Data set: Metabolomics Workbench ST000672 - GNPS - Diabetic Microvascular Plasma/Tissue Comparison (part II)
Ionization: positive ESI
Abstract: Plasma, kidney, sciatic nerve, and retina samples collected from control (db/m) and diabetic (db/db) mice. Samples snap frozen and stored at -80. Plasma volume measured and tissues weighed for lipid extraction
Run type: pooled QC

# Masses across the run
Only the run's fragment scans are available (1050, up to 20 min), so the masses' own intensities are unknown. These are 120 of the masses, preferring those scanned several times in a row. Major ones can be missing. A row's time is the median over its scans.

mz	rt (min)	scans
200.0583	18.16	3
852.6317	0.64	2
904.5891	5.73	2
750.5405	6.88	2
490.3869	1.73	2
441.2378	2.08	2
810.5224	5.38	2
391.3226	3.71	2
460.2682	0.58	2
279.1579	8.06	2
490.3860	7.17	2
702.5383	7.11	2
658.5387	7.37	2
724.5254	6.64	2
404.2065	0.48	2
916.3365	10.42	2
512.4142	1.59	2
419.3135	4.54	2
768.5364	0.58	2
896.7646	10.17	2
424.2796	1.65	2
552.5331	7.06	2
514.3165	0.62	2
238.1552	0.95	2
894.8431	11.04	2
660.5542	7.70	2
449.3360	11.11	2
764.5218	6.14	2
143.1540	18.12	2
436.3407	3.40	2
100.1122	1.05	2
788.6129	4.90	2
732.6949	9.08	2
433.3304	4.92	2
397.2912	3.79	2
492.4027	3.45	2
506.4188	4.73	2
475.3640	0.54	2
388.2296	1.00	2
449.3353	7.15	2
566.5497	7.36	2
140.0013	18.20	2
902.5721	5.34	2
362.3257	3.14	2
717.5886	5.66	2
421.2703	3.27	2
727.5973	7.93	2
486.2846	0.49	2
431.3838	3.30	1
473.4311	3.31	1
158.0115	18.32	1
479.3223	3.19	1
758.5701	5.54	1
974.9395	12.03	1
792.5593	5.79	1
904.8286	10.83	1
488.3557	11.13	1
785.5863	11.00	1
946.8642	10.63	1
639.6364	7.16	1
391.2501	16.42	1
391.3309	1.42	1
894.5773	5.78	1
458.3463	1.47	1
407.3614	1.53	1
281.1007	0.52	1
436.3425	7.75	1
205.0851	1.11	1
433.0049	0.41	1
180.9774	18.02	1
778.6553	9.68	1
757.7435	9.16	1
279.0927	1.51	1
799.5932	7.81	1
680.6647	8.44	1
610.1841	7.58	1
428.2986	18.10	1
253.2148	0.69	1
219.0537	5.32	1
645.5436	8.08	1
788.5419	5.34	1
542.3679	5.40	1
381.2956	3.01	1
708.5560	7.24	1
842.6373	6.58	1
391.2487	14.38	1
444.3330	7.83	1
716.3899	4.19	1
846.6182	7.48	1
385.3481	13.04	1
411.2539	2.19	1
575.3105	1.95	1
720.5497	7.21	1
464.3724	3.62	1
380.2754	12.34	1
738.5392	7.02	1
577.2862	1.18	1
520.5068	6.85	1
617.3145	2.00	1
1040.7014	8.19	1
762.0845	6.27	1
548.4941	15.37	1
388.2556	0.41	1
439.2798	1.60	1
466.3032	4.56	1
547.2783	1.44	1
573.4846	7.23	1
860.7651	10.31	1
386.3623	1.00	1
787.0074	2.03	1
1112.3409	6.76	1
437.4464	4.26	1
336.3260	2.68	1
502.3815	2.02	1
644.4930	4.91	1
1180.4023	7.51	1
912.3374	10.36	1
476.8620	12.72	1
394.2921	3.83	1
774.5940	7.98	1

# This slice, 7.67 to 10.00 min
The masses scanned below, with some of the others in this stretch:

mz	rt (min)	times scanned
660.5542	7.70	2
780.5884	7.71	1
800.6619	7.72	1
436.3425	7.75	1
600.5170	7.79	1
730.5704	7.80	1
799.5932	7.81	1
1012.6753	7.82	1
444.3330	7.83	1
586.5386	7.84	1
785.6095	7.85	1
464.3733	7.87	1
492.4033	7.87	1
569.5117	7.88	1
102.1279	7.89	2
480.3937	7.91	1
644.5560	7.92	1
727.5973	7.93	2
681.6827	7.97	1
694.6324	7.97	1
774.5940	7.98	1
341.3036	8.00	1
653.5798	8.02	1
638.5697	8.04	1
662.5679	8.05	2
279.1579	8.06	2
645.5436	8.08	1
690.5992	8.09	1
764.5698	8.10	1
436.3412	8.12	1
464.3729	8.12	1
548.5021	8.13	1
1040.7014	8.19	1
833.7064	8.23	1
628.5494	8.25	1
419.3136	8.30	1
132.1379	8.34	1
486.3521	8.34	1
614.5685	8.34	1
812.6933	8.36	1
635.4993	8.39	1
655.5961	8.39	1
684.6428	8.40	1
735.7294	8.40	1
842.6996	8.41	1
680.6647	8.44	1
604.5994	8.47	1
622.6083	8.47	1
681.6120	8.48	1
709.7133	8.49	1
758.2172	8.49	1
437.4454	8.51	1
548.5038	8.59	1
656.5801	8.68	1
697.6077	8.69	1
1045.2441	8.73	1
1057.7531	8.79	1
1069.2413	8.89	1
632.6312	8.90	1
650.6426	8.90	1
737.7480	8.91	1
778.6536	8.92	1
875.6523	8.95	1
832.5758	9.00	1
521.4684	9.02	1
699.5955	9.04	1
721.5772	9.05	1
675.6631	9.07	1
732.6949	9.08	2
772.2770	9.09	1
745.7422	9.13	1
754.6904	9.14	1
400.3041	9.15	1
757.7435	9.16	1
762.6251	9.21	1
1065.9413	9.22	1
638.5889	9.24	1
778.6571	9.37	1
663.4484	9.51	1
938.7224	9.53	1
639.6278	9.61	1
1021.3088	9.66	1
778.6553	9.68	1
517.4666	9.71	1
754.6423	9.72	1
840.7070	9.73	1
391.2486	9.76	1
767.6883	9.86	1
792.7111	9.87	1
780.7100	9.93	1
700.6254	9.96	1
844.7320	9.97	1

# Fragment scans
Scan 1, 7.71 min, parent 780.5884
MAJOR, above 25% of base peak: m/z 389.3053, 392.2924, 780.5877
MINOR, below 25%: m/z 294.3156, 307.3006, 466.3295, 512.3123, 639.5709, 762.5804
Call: Tentatively the lipid PE O-40:5 (C45H82NO7P, [M+H]+). (p = 0.52).
Peak formulas, by exact mass: m/z 389.3053 C25H41O3+ | m/z 512.3123 C27H47NO6P+ | m/z 639.5709 C43H75O3+ | m/z 762.5804 C45H81NO6P+ | m/z 780.5877 C45H83NO7P+ precursor

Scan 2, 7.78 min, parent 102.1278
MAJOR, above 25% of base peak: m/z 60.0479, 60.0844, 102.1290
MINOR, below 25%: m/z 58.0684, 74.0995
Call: Best ion formula, uncertain: C6H16N+. May be an in-source fragment. Much of the strong signal is not assigned to this ion.

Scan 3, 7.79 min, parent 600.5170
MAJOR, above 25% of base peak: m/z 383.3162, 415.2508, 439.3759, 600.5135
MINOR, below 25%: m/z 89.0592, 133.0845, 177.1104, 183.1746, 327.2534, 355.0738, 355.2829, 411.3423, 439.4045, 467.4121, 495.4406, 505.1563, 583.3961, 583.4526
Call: Formula only (level 4): ion C35H70NO6+; adduct uncertain.
Peak formulas, by exact mass: m/z 183.1746 C12H23O+ | m/z 327.2534 C19H35O4+ | m/z 355.2829 C21H39O4+ | m/z 383.3162 C23H43O4+ | m/z 439.3759 C27H51O4+ | m/z 495.4406 C31H59O4+ | m/z 600.5135 C35H70NO6+ precursor

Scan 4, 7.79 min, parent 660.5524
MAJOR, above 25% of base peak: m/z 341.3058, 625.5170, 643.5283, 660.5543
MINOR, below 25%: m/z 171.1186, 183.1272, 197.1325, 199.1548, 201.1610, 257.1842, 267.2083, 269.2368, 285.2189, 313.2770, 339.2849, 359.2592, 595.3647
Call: Level 3: DG 18:0_20:5 | C41H70O5 | [M+NH4]+.
Peak formulas, by exact mass: m/z 341.3058 C21H41O3+ | m/z 359.2592 C23H35O3+ | m/z 625.5170 C41H69O4+ | m/z 643.5283 C41H71O5+ | m/z 660.5543 C41H74NO5+ precursor

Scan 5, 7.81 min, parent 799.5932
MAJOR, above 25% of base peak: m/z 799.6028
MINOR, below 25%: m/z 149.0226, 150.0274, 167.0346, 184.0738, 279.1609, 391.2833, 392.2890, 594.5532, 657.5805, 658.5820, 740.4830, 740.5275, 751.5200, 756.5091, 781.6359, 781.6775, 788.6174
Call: Precursor loses C3H9N to 740.5275, C2H8NO4P to 658.5820. No confident formula. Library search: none.

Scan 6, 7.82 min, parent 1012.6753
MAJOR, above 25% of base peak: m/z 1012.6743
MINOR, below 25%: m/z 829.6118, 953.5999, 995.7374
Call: Tentatively the lipid PC 52:12 (C60H96NO8P, [M+Na]+). (p = 0.64).
Peak formulas, by exact mass: m/z 953.5999 C57H87NaO8P+ | m/z 1012.6743 C60H96NNaO8P+ precursor

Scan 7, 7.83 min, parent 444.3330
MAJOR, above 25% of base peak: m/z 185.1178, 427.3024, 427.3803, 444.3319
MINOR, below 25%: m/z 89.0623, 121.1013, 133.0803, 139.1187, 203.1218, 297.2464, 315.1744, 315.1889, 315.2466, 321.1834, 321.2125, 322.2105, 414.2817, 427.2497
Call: Small ions: 121.1013 C9H13+. No confident formula. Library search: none.

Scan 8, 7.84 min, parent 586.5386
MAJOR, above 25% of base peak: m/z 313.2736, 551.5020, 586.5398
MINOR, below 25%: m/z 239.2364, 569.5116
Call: diacylglycerol; DG 16:0_16:0; C35H68O5; [M+NH4]+.
Peak formulas, by exact mass: m/z 313.2736 C19H37O3+ | m/z 551.5020 C35H67O4+ | m/z 569.5116 C35H69O5+ | m/z 586.5398 C35H72NO5+ precursor

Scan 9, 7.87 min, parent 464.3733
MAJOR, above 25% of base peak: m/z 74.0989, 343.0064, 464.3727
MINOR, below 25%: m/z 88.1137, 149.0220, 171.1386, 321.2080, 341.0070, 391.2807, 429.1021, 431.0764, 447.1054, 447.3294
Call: Best ion formula, uncertain: C28H50NO4+. A better scan would help confirm this.

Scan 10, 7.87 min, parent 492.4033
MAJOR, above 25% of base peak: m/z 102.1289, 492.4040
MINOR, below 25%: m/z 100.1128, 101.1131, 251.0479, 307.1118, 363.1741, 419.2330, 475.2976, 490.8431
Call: Small ions: 102.1289 C6H16N+. Formula candidates: C30H54NO4+, score 0.45. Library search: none.

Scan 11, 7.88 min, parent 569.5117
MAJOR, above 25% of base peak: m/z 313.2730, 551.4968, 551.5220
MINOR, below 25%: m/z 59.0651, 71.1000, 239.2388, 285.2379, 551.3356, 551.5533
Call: Elutes with scan 8, and together they fit one molecule, C35H68O5, as [M+NH4]+ there and [M+H]+ here. The ion is then C35H69O5+.

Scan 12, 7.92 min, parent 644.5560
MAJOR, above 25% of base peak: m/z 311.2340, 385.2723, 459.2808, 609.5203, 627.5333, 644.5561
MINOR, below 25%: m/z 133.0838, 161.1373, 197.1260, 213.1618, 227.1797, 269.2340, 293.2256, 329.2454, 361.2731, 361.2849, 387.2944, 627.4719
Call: Best ion formula, uncertain: C41H74NO4+. This ion alone may not settle the call. (p = 0.70).
Peak formulas, by exact mass: m/z 227.1797 C17H23+ | m/z 293.2256 C22H29+ | m/z 329.2454 C22H33O2+ | m/z 361.2731 C23H37O3+ | m/z 609.5203 C41H69O3+ | m/z 627.5333 C41H71O4+ | m/z 644.5561 C41H74NO4+ precursor

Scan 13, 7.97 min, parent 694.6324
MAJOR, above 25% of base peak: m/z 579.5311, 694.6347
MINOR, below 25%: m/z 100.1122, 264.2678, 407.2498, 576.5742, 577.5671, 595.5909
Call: Best ion formula, uncertain: C43H84NO5+. (p = 0.70).
Peak formulas, by exact mass: m/z 100.1122 C6H14N+ | m/z 264.2678 C18H34N+ | m/z 576.5742 C38H74NO2+ | m/z 577.5671 C42H73+ | m/z 579.5311 C37H71O4+ | m/z 694.6347 C43H84NO5+ precursor

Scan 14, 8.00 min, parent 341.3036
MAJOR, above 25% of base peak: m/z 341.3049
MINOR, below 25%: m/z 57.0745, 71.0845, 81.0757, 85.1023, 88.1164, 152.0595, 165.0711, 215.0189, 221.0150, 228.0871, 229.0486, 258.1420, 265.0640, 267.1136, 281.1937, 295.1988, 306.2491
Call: Best ion formula, uncertain: C21H41O3+.

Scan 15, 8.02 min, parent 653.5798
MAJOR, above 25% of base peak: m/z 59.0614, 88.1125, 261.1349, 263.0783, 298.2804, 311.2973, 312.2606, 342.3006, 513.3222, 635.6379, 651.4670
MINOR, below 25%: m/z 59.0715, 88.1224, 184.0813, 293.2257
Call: Best ion formula, uncertain: C39H77N2O5+. This ion alone may not settle the call.

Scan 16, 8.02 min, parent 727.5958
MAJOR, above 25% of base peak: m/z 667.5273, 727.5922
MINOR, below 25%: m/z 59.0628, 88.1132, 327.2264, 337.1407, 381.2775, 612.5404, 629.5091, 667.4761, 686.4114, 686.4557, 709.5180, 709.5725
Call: Best ion formula, uncertain: C45H79N2O5+. This ion alone may not settle the call. (p = 0.70).
Peak formulas, by exact mass: m/z 88.1132 C5H14N+ | m/z 327.2264 C17H31N2O4+ | m/z 667.5273 C43H71O5+ | m/z 727.5922 C45H79N2O5+ precursor

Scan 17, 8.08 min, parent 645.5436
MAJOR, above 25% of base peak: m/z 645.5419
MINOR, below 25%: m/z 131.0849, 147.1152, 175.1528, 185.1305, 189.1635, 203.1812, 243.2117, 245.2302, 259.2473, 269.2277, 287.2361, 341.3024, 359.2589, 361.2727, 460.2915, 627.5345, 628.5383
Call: Ion formula C41H73O5+; adduct and structure open. (p = 0.99). Class: Glycerolipids.
Peak formulas, by exact mass: m/z 189.1635 C14H21+ | m/z 203.1812 C15H23+ | m/z 269.2277 C20H29+ | m/z 287.2361 C20H31O+ | m/z 341.3024 C21H41O3+ | m/z 361.2727 C23H37O3+ | m/z 627.5345 C41H71O4+ | m/z 645.5419 C41H73O5+ precursor

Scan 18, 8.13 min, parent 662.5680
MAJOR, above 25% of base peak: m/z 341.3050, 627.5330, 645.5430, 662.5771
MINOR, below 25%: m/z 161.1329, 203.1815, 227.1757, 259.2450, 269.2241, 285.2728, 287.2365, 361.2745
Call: DG 18:0_20:4, C41H72O5, [M+NH4]+; diacylglycerol by its class-specific fragments.
Peak formulas, by exact mass: m/z 287.2365 C20H31O+ | m/z 341.3050 C21H41O3+ | m/z 361.2745 C23H37O3+ | m/z 627.5330 C41H71O4+ | m/z 645.5430 C41H73O5+ | m/z 662.5771 C41H76NO5+ precursor

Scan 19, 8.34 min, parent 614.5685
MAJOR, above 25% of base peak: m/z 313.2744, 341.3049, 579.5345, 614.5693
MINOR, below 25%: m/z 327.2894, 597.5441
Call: Level 3: DG 16:0_18:0 | C37H72O5 | [M+NH4]+.
Peak formulas, by exact mass: m/z 313.2744 C19H37O3+ | m/z 327.2894 C20H39O3+ | m/z 341.3049 C21H41O3+ | m/z 579.5345 C37H71O4+ | m/z 597.5441 C37H73O5+ | m/z 614.5693 C37H76NO5+ precursor

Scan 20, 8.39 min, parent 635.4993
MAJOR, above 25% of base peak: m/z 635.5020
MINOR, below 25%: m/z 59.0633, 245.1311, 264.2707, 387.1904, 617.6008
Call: Comes out with scan 19, and together they fit one molecule, C37H72O5, as [M+NH4]+ there and [M+K]+ here. The ion is then C37H72KO5+.

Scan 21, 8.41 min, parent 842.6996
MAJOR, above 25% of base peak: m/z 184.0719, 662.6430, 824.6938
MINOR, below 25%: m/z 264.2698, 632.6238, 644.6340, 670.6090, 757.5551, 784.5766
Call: The ion is best explained as C49H97NO7P+.
Peak formulas, by exact mass: m/z 184.0719 C5H15NO4P+ | m/z 264.2698 C18H34N+ | m/z 644.6340 C43H82NO2+ | m/z 662.6430 C43H84NO3+ | m/z 824.6938 C49H95NO6P+

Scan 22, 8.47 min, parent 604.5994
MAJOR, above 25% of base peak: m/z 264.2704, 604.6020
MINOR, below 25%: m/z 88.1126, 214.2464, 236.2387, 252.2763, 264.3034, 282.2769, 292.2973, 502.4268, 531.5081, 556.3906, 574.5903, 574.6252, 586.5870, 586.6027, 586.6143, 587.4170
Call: Best ion formula, uncertain: C40H78NO2+. This ion alone may not settle the call. (p = 0.80).
Peak formulas, by exact mass: m/z 88.1126 C5H14N+ | m/z 264.2704 C18H34N+ | m/z 282.2769 C18H36NO+ | m/z 574.5903 C39H76NO+ | m/z 604.6020 C40H78NO2+ precursor

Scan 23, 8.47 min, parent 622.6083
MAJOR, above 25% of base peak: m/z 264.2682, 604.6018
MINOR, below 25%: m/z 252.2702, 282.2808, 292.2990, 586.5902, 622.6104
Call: ceramide; Cer 18:1;O2/22:0; C40H79NO3; [M+H]+.
Peak formulas, by exact mass: m/z 264.2682 C18H34N+ | m/z 282.2808 C18H36NO+ | m/z 586.5902 C40H76NO+ | m/z 604.6018 C40H78NO2+ | m/z 622.6104 C40H80NO3+ precursor

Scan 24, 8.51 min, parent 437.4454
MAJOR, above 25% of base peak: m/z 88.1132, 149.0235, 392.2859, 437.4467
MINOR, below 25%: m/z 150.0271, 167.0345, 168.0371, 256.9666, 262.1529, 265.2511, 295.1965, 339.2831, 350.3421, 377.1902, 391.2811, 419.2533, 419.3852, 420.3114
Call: Small ions: 88.1132 C5H14N+. No confident formula. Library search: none.

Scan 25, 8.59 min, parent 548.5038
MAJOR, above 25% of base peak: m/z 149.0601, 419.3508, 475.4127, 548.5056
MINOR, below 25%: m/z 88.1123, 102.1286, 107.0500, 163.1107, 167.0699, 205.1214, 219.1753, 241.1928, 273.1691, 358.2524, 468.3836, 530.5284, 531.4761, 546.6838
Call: [M+NH4]+ of C35H62O3; probably Irganox 1076, CCCCCCCCCCCCCCCCCCOC(=O)CCc1cc(C(C)(C)C)c(O)c(C(C)(C)C)c1 or a near isomer. (p = 0.89). Class: Fatty Acyls.
Peak formulas, by exact mass: m/z 107.0500 C7H7O+ | m/z 149.0601 C9H9O2+ | m/z 163.1107 C11H15O+ | m/z 167.0699 C9H11O3+ | m/z 419.3508 C27H47O3+ | m/z 475.4127 C31H55O3+ | m/z 531.4761 C35H63O3+ | m/z 548.5056 C35H66NO3+ precursor
Structure candidates for C35H62O3 [M+NH4]+, most likely first: Irganox 1076, CCCCCCCCCCCCCCCCCCOC(=O)CCc1cc(C(C)(C)C)c(O)c(C(C)(C)C)c1, p=0.41 | other, p=0.59

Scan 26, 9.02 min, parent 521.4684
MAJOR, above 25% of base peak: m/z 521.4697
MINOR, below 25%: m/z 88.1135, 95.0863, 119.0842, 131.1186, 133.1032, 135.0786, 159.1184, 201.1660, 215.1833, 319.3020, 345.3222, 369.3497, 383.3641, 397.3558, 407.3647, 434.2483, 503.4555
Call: Formula candidates: C32H61N2O3+, score 0.56. The first would be C32H60N2O3 as [M+H]+. If C32H61N2O3+: fragment formulas: 503.4555 C32H59N2O2+, 383.3641 C23H47N2O2+, 369.3497 C22H45N2O2+, 319.3020 C22H39O+, 131.1186 C6H15N2O+, 95.0863 C7H11+. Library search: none.

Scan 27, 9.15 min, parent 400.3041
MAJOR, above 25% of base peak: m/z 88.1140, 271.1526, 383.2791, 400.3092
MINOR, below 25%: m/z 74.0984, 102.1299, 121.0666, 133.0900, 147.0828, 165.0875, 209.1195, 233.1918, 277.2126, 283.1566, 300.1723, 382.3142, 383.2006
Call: Best ion formula, uncertain: C22H42NO5+. The call may need more than this one scan.

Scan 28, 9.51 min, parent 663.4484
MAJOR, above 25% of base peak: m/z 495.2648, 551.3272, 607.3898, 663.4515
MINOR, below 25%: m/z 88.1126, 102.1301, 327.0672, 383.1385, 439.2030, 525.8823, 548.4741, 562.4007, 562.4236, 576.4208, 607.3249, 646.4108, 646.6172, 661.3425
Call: [M+H]+ of C42H63O4P; probably Tris(2,4-di-tert-butylphenyl)phosphate, CC(C)(C)c1ccc(OP(=O)(Oc2ccc(C(C)(C)C)cc2C(C)(C)C)Oc2ccc(C(C)(C)C)cc2C(C)(C)C)c(C(C)(C)C)c1 or a near isomer. (p = 0.71). Class: Organic phosphoric acids and derivatives.
Peak formulas, by exact mass: m/z 383.1385 C22H24O4P+ | m/z 439.2030 C26H32O4P+ | m/z 495.2648 C30H40O4P+ | m/z 551.3272 C34H48O4P+ | m/z 607.3898 C38H56O4P+ | m/z 663.4515 C42H64O4P+ precursor
Structure candidates for C42H63O4P [M+H]+, most likely first: Tris(2,4-di-tert-butylphenyl)phosphate, CC(C)(C)c1ccc(OP(=O)(Oc2ccc(C(C)(C)C)cc2C(C)(C)C)Oc2ccc(C(C)(C)C)cc2C(C)(C)C)c(C(C)(C)C)c1, p=0.19 | tris(3,5-ditert-butylphenyl) phosphate, CC(C)(C)c1cc(OP(=O)(Oc2cc(C(C)(C)C)cc(C(C)(C)C)c2)Oc2cc(C(C)(C)C)cc(C(C)(C)C)c2)cc(C(C)(C)C)c1, p=0.08 | tris(2,5-ditert-butylphenyl) phosphate, CC(C)(C)c1ccc(C(C)(C)C)c(OP(=O)(Oc2cc(C(C)(C)C)ccc2C(C)(C)C)Oc2cc(C(C)(C)C)ccc2C(C)(C)C)c1, p=0.06 | tris(3,4-ditert-butylphenyl) phosphate, CC(C)(C)c1ccc(OP(=O)(Oc2ccc(C(C)(C)C)c(C(C)(C)C)c2)Oc2ccc(C(C)(C)C)c(C(C)(C)C)c2)cc1C(C)(C)C, p=0.05 | tris(2,3-ditert-butylphenyl) phosphate, CC(C)(C)c1cccc(OP(=O)(Oc2cccc(C(C)(C)C)c2C(C)(C)C)Oc2cccc(C(C)(C)C)c2C(C)(C)C)c1C(C)(C)C, p=0.04 | other, p=0.58

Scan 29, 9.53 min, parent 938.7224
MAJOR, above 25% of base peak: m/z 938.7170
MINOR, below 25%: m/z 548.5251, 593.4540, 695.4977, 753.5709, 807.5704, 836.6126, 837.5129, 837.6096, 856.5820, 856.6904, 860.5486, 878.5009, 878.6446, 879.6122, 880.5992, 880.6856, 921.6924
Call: Lipid: TG 58:13 (C61H92O6, [M+NH4]+). Sum composition; the individual chains are not resolved.
Peak formulas, by exact mass: m/z 593.4540 C39H61O4+ | m/z 695.4977 C47H67O4+ | m/z 836.6126 C55H82NO5+ | m/z 837.6096 C55H81O6+ | m/z 856.6904 C60H90NO2+ | m/z 880.6856 C58H90NO5+ | m/z 921.6924 C61H93O6+ | m/z 938.7170 C61H96NO6+ precursor

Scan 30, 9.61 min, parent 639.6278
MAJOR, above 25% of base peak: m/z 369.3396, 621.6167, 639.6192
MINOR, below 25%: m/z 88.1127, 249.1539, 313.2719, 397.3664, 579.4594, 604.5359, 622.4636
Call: Precursor loses H2O to 621.6167. Formula candidates: C41H83O4+, score 0.94. The first would be C41H82O4 as [M+H]+. If C41H83O4+: assigned ions: 621.6167 C41H81O3+, 397.3664 C25H49O3+, 313.2719 C19H37O3+. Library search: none.

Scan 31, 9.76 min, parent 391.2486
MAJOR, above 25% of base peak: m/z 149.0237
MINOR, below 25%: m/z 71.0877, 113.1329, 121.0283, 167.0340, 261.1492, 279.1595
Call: Formula candidates: C23H35O5+, score 0.27. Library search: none.

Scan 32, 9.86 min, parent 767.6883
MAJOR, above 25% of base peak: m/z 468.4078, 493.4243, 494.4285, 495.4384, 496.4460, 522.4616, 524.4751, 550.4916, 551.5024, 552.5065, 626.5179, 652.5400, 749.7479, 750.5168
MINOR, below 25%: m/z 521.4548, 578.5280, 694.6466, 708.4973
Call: Best ion formula, uncertain: C47H92NO6+. The selected precursor is its M+1 isotope peak.

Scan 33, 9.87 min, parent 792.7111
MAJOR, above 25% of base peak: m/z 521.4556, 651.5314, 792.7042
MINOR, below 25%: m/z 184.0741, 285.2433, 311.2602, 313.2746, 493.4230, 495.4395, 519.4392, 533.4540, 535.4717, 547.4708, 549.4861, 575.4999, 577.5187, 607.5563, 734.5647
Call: Ion C49H94NO6+, likely [M+NH4]+ of C49H90O6; structure open. (p = 0.97). Class: Glycerolipids.
Peak formulas, by exact mass: m/z 285.2433 C17H33O3+ | m/z 493.4230 C31H57O4+ | m/z 495.4395 C31H59O4+ | m/z 519.4392 C33H59O4+ | m/z 521.4556 C33H61O4+ | m/z 535.4717 C34H63O4+ | m/z 547.4708 C35H63O4+ | m/z 549.4861 C35H65O4+ | m/z 575.4999 C37H67O4+ | m/z 577.5187 C37H69O4+ | m/z 792.7042 C49H94NO6+ precursor

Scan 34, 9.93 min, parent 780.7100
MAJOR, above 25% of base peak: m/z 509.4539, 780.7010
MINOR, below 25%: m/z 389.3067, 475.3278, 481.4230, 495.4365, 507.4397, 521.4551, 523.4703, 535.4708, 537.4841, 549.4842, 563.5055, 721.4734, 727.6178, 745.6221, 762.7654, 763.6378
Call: Best ion formula, uncertain: C48H94NO6+.
Peak formulas, by exact mass: m/z 389.3067 C25H41O3+ | m/z 481.4230 C30H57O4+ | m/z 507.4397 C32H59O4+ | m/z 509.4539 C32H61O4+ | m/z 521.4551 C33H61O4+ | m/z 523.4703 C33H63O4+ | m/z 535.4708 C34H63O4+ | m/z 537.4841 C34H65O4+ | m/z 549.4842 C35H65O4+ | m/z 563.5055 C36H67O4+ | m/z 780.7010 C48H94NO6+ precursor

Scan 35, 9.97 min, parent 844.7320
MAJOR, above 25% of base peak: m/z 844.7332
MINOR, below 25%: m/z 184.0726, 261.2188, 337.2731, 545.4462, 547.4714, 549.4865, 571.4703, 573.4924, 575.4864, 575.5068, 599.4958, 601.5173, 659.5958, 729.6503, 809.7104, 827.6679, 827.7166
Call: Precursor ion composition C53H98NO6+; no structure assigned.
Peak formulas, by exact mass: m/z 337.2731 C21H37O3+ | m/z 547.4714 C35H63O4+ | m/z 549.4865 C35H65O4+ | m/z 571.4703 C37H63O4+ | m/z 573.4924 C37H65O4+ | m/z 575.5068 C37H67O4+ | m/z 601.5173 C39H69O4+ | m/z 659.5958 C43H79O4+ | m/z 729.6503 C51H85O2+ | m/z 827.7166 C53H95O6+ | m/z 844.7332 C53H98NO6+ precursor

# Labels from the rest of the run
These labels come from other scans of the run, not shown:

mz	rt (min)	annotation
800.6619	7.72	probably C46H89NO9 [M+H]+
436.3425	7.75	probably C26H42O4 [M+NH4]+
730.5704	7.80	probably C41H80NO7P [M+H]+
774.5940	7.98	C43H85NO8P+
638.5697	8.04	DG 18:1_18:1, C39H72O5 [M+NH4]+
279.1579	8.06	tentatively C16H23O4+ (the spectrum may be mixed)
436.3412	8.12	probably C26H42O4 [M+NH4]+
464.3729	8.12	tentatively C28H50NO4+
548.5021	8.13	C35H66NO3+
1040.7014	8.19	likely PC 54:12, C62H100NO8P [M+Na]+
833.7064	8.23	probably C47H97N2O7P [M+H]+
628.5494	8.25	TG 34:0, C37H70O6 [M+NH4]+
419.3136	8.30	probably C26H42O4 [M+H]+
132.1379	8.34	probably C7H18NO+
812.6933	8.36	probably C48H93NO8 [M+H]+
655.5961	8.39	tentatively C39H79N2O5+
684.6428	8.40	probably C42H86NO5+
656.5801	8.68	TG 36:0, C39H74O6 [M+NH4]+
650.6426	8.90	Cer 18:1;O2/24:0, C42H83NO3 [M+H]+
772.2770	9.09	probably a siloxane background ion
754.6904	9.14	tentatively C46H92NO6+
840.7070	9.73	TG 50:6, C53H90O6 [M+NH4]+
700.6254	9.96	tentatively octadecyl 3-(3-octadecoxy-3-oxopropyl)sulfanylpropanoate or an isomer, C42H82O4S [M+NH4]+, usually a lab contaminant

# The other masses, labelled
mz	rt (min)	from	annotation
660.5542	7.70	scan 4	DG 18:0_20:5, C41H70O5 [M+NH4]+
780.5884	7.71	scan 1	tentatively PE O-40:5, C45H82NO7P [M+H]+
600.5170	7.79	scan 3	C35H70NO6+
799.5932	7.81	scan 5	unlabelled
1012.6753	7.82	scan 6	tentatively PC 52:12, C60H96NO8P [M+Na]+
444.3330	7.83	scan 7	unlabelled
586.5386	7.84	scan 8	DG 16:0_16:0, C35H68O5 [M+NH4]+
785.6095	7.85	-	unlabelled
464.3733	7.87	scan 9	tentatively C28H50NO4+
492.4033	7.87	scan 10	unlabelled
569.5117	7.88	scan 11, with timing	probably [M+H]+ of the molecule that gives 586.5386 (DG 16:0_16:0)
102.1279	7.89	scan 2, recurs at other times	tentatively C6H16N+ (the spectrum may be mixed) (perhaps background, or a peak's tail)
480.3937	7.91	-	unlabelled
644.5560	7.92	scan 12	tentatively C41H74NO4+
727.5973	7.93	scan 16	tentatively C45H79N2O5+
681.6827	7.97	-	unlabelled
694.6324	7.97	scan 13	tentatively C43H84NO5+
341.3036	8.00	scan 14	tentatively C21H41O3+
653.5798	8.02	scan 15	tentatively C39H77N2O5+
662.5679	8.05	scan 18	DG 18:0_20:4, C41H72O5 [M+NH4]+
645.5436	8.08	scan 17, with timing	probably [M+H]+ of the molecule that gives 662.5679 (DG 18:0_20:4)
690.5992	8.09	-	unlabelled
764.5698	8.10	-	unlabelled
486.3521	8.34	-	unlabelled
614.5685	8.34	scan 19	DG 16:0_18:0, C37H72O5 [M+NH4]+
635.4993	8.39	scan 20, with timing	probably [M+K]+ of the molecule that gives 614.5685 (DG 16:0_18:0)
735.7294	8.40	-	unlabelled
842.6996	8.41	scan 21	C49H97NO7P+
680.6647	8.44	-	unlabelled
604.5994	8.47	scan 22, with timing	probably [M+H-H2O]+ of the molecule that gives 622.6083 (Cer 18:1;O2/22:0)
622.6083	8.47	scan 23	Cer 18:1;O2/22:0, C40H79NO3 [M+H]+
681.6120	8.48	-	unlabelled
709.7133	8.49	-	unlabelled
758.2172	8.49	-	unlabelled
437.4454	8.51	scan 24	unlabelled
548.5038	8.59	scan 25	likely Irganox 1076 or an isomer, C35H62O3 [M+NH4]+, usually a lab contaminant
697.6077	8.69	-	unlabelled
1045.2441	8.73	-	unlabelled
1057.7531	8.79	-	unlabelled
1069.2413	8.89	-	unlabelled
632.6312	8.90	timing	probably [M+H-H2O]+ of the molecule that gives 650.6426 (Cer 18:1;O2/24:0)
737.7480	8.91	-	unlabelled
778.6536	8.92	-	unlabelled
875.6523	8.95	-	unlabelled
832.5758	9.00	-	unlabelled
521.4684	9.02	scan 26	unlabelled
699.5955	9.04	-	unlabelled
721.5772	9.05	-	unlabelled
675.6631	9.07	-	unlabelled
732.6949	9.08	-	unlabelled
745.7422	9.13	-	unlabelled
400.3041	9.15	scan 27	tentatively C22H42NO5+
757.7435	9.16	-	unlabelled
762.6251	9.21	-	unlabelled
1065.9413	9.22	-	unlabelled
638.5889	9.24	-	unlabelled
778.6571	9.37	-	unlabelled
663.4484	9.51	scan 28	likely Tris(2,4-di-tert-butylphenyl)phosphate or an isomer, C42H63O4P [M+H]+, usually a lab contaminant
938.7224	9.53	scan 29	TG 58:13, C61H92O6 [M+NH4]+
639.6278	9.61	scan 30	unlabelled
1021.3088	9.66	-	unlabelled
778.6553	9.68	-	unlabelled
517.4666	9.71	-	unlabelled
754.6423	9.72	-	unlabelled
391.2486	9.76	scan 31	unlabelled
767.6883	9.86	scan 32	perhaps an isotope peak of C47H92NO6+
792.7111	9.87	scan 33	probably C49H90O6 [M+NH4]+
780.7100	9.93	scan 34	tentatively C48H94NO6+
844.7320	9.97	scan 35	C53H98NO6+

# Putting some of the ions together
- At 7.84 min, 2 masses probably come from one molecule, DG 16:0_16:0 (C35H68O5): 586.5386 [M+NH4]+ and 569.5117 [M+H]+.
- At 8.05 min, 2 masses probably come from one molecule, DG 18:0_20:4 (C41H72O5): 662.5679 [M+NH4]+ and 645.5436 [M+H]+.
- At 8.34 min, 2 masses probably come from one molecule, DG 16:0_18:0 (C37H72O5): 614.5685 [M+NH4]+ and 635.4993 [M+K]+.
- At 8.47 min, 2 masses probably come from one molecule, Cer 18:1;O2/22:0 (C40H79NO3): 622.6083 [M+H]+ and 604.5994 [M+H-H2O]+.
- At 8.90 min, 2 masses probably come from one molecule, Cer 18:1;O2/24:0 (C42H83NO3): 650.6426 [M+H]+ and 632.6312 [M+H-H2O]+.